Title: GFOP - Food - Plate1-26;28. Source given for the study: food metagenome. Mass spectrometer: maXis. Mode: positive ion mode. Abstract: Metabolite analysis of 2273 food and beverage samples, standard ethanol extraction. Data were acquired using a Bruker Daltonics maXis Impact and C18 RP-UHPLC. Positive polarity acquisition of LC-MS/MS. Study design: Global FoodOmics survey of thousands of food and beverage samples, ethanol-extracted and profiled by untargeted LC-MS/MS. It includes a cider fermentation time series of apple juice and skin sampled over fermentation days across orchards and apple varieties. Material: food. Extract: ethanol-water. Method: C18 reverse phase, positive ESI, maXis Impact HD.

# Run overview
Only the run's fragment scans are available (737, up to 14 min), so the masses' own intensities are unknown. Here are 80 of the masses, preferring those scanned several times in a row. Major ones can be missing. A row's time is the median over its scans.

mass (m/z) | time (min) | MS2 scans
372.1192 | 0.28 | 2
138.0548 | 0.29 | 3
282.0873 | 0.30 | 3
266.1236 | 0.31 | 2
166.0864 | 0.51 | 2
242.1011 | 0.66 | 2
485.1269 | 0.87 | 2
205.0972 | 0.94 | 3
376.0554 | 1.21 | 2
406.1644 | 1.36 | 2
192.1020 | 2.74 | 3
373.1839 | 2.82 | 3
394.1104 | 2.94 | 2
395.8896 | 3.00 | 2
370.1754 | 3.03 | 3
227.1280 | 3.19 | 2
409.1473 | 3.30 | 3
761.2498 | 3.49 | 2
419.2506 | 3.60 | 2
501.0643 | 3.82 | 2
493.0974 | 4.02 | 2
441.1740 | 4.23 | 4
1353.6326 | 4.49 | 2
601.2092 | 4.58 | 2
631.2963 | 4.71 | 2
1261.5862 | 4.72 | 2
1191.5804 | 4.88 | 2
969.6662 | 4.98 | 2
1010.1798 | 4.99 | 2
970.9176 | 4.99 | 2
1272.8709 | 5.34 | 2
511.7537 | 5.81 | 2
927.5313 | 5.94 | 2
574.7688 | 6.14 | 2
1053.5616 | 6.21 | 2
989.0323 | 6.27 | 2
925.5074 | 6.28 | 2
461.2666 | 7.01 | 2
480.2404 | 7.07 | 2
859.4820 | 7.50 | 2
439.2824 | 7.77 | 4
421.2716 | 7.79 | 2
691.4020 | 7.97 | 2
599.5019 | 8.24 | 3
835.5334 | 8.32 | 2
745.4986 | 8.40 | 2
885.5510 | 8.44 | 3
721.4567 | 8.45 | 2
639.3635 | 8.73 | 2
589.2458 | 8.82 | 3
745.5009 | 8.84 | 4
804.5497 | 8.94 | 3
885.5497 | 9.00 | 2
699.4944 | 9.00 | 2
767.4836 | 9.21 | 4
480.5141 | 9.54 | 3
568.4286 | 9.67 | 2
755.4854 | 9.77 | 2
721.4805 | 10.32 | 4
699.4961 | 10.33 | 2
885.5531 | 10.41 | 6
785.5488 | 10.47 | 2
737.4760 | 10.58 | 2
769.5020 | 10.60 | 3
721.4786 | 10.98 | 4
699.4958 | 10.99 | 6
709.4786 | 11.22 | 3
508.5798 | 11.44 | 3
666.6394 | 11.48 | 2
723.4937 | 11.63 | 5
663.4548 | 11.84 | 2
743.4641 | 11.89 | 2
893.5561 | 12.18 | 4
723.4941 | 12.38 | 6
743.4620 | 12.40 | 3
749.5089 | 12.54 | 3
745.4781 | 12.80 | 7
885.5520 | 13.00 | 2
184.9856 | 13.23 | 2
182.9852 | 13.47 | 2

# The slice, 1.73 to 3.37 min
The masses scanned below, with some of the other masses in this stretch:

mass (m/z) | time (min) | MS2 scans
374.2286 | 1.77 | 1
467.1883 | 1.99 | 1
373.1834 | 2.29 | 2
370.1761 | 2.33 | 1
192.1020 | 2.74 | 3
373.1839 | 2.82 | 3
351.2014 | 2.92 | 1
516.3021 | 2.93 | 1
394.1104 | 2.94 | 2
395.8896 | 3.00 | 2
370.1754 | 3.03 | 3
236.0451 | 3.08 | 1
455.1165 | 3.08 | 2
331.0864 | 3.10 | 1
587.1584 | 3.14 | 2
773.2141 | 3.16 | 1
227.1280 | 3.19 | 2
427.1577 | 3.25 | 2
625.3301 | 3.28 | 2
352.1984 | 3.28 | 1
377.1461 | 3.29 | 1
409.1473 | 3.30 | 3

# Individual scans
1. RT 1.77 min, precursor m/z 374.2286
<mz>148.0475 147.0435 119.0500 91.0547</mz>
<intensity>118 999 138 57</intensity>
Likely formula C17H31N3O6 ([M+H]+, ion C17H32N3O6+). A better scan would help confirm this.
Structure candidates for C17H31N3O6 [M+H]+, most likely first:
  Ile-Ile-Glu, CCC(C)C(N)C(=O)NC(C(=O)NC(CCC(=O)O)C(=O)O)C(C)CC 5%
  Leu-Leu-Glu, CC(C)CC(N)C(=O)NC(CC(C)C)C(=O)NC(CCC(=O)O)C(=O)O 5%
  Ile-Leu-Glu, CCC(C)C(N)C(=O)NC(CC(C)C)C(=O)NC(CCC(=O)O)C(=O)O 4%
  not listed 86%
Peak formulas, by exact mass:
  m/z 91.0547 C7H7+
  m/z 147.0435 C9H7O2+

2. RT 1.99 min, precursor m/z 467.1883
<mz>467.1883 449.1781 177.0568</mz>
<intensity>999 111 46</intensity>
Likely formula C21H32O10 ([M+Na]+, ion C21H32NaO10+). A better scan would help confirm this.
Peak formulas, by exact mass:
  m/z 449.1781 C21H30NaO9+ loss of H2O
  m/z 467.1883 C21H32NaO10+ (precursor)

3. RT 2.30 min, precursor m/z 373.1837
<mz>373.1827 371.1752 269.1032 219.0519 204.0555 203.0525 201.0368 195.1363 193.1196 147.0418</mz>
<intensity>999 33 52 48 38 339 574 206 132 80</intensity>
Likely formula C16H30O8 ([M+Na]+, ion C16H30NaO8+). Class: Fatty Acyls.
Peak formulas, by exact mass:
  m/z 193.1196 C10H18NaO2+ loss of C6H12O6
  m/z 201.0368 C6H10NaO6+ loss of C10H20O2
  m/z 203.0525 C6H12NaO6+ loss of C10H18O2
  m/z 373.1827 C16H30NaO8+ (precursor)

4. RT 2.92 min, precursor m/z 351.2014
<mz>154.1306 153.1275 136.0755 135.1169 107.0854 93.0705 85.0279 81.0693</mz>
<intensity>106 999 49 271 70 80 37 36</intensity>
The ion is C16H31O8+.
Peak formulas, by exact mass:
  m/z 93.0705 C7H9+
  m/z 107.0854 C8H11+
  m/z 135.1169 C10H15+
  m/z 153.1275 C10H17O+ loss of C6H14O7

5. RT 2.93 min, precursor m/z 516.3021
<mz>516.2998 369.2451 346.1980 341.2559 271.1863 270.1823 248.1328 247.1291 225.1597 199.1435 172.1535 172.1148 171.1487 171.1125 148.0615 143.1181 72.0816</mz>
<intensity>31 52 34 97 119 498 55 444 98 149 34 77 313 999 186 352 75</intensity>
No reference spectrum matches. No formula scored well. Low-mass fragments fit 171.1487 C9H19N2O+, 171.1125 C8H15N2O2+, 148.0615 C6H6N5+, 143.1181 C7H15N2O+.

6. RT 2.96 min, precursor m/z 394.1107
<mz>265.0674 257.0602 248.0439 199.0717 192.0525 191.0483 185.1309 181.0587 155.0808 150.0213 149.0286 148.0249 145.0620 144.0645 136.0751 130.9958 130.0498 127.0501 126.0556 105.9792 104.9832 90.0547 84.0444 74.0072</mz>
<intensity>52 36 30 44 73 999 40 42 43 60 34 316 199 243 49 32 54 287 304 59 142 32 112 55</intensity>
Best ion formula, uncertain: C14H24N3O6S2+.
Structure candidates for C14H23N3O6S2 [M+H]+, most likely first:
  C=CCSSCC(NC(=O)CCC(N)C(=O)O)C(=O)NC(C)C(=O)O (in silico) 13%
  not listed 87%
Peak formulas, by exact mass:
  m/z 84.0444 C4H6NO+
  m/z 104.9832 C3H5S2+
  m/z 126.0556 C6H8NO2+
  m/z 127.0501 C5H7N2O2+
  m/z 130.0498 C5H8NO3+
  m/z 136.0751 C8H10NO+
  m/z 144.0645 C6H10NO3+
  m/z 148.0249 C5H10NS2+
  m/z 150.0213 C4H8NO3S+
  m/z 155.0808 C7H11N2O2+
  m/z 199.0717 C8H11N2O4+ loss of C6H13NO2S2
  m/z 265.0674 C9H17N2O3S2+ loss of C5H7NO3

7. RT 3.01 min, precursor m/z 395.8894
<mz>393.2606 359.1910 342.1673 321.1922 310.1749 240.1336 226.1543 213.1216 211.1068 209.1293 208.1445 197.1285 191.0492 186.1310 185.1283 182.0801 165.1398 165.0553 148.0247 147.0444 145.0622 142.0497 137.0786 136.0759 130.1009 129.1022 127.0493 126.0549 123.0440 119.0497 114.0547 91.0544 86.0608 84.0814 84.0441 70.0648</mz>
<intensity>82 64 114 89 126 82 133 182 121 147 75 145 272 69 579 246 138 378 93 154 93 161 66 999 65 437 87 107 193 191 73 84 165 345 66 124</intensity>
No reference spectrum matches. No formula scored well. Low-mass fragments fit 142.0497 C6H8NO3+, 136.0759 C8H10NO+, 129.1022 C6H13N2O+, 126.0549 C6H8NO2+, 123.0440 C7H7O2+, 114.0547 C5H8NO2+, 91.0544 C7H7+, 84.0441 C4H6NO+, 70.0648 C4H8N+.

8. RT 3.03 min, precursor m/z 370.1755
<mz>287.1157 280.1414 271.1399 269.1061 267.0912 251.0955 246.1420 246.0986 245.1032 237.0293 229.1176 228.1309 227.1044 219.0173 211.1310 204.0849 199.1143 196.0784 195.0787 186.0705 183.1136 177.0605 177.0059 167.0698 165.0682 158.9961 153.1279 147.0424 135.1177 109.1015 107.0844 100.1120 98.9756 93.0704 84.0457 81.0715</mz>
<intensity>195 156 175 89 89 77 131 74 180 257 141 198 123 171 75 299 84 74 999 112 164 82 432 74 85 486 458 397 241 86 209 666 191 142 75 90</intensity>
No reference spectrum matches. No formula scored well. Low-mass fragments fit 109.1015 C8H13+, 100.1120 C6H14N+.

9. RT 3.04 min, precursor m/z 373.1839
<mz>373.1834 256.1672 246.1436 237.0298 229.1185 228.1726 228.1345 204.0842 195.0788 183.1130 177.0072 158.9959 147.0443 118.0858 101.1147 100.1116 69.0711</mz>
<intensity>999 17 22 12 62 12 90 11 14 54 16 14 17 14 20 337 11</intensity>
The ion is C16H30NaO8+. A better scan would help confirm this.

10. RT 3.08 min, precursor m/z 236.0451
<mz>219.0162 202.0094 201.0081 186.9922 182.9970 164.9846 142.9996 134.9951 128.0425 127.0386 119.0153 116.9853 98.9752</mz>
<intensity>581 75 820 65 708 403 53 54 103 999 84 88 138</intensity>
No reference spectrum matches. No formula scored well. Precursor loses H2O + NH3 to 201.0081.

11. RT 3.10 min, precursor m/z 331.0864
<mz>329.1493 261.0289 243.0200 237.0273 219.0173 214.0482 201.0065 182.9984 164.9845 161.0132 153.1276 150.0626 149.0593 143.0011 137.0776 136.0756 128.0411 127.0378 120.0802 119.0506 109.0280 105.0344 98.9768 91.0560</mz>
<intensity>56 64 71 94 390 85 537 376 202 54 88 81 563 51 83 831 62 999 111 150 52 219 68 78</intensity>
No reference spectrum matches. No formula scored well. Low-mass fragments fit 153.1276 C10H17O+, 136.0756 C8H10NO+, 120.0802 C8H10N+, 109.0280 C6H5O2+.

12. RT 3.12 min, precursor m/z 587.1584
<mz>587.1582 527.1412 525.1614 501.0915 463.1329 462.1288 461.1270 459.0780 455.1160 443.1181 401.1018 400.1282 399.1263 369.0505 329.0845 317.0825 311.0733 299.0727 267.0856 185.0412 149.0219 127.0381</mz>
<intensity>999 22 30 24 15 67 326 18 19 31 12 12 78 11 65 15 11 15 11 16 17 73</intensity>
Tentatively Cc1occc(=O)c1OC1OC(COC(=O)CC(C)(O)CC(=O)O)C(O)C(O)C1OC1OCC(O)(CO)C1O or a related isomer (C23H32O16, [M+Na]+). Class: Saccharolipids.
Peak formulas, by exact mass:
  m/z 127.0381 C6H7O3+
  m/z 185.0412 C6H10NaO5+
  m/z 299.0727 C11H16NaO8+
  m/z 329.0845 C12H18NaO9+
  m/z 399.1263 C16H24NaO10+ loss of C7H8O6
  m/z 443.1181 C19H23O12+ loss of C4H9NaO4
  m/z 455.1160 C18H24NaO12+ loss of C5H8O4
  m/z 587.1582 C23H32NaO16+ (precursor)

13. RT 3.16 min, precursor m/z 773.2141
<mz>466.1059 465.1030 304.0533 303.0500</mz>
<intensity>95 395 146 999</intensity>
Tentatively CC1OC(OCC2OC(Oc3cc(O)c4c(=O)c(OC5OC(CO)C(O)C(O)C5O)c(-c5ccc(O)c(O)c5)oc4c3)C(O)C(O)C2O)C(O)C(O)C1O or a related isomer (C33H40O21, [M+H]+). Class: Flavonoids.
Peak formulas, by exact mass:
  m/z 303.0500 C15H11O7+
  m/z 465.1030 C21H21O12+

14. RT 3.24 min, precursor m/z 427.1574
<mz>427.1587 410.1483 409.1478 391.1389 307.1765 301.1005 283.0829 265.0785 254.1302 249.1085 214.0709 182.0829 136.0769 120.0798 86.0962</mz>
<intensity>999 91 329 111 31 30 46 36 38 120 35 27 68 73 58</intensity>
Best ion formula, uncertain: C16H23N6O8+. A better scan would help confirm this.

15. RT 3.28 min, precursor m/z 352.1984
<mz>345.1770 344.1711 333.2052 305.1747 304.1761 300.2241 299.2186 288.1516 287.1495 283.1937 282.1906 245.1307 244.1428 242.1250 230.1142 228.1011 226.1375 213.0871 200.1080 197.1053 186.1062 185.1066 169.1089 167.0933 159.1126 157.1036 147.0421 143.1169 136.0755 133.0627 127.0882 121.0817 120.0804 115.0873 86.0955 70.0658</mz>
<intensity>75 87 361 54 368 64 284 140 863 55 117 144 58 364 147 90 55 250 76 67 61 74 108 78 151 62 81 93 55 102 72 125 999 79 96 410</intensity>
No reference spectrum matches. No formula scored well. Low-mass fragments fit 159.1126 C7H15N2O2+, 136.0755 C8H10NO+, 120.0804 C8H10N+.

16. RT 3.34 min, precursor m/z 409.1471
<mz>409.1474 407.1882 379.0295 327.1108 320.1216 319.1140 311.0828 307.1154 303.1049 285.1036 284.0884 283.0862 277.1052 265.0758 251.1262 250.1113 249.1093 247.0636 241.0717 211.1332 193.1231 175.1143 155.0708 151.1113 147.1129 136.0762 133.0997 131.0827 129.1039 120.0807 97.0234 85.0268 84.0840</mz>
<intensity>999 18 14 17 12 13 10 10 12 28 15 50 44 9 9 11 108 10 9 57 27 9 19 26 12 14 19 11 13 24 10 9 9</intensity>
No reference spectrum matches. No formula scored well. Precursor loses C5H8O4 to 277.1052. Low-mass fragments fit 151.1113 C10H15O+, 147.1129 C6H15N2O2+, 120.0807 C8H10N+.

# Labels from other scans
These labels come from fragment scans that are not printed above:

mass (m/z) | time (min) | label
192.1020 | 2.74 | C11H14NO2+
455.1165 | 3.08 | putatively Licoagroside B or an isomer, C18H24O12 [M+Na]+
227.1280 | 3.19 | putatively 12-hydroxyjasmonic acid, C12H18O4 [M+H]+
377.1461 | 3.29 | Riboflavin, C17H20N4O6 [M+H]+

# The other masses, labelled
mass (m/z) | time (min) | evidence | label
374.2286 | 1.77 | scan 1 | probably C17H31N3O6 [M+H]+
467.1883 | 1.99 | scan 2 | probably C21H32O10 [M+Na]+
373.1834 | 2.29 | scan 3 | probably C16H30O8 [M+Na]+
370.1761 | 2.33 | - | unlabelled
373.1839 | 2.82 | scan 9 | probably C16H30NaO8+
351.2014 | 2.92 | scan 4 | C16H31O8+
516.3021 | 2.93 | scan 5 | unlabelled
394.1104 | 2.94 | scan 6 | tentatively C14H24N3O6S2+
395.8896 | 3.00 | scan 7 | unlabelled
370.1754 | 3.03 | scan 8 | unlabelled
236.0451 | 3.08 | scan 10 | unlabelled
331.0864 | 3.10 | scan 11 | unlabelled
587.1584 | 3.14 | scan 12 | tentatively Cc1occc(=O)c1OC1OC(COC(=O)CC(C)(O)CC(=O)O)C(O)C(O)C1OC1OCC(O)(CO)C1O or an isomer, C23H32O16 [M+Na]+
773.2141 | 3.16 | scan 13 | tentatively CC1OC(OCC2OC(Oc3cc(O)c4c(=O)c(OC5OC(CO)C(O)C(O)C5O)c(-c5ccc(O)c(O)c5)oc4c3)C(O)C(O)C2O)C(O)C(O)C1O or an isomer, C33H40O21 [M+H]+
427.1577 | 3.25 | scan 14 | tentatively C16H23N6O8+
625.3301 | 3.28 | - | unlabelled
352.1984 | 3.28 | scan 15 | unlabelled
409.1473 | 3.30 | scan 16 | unlabelled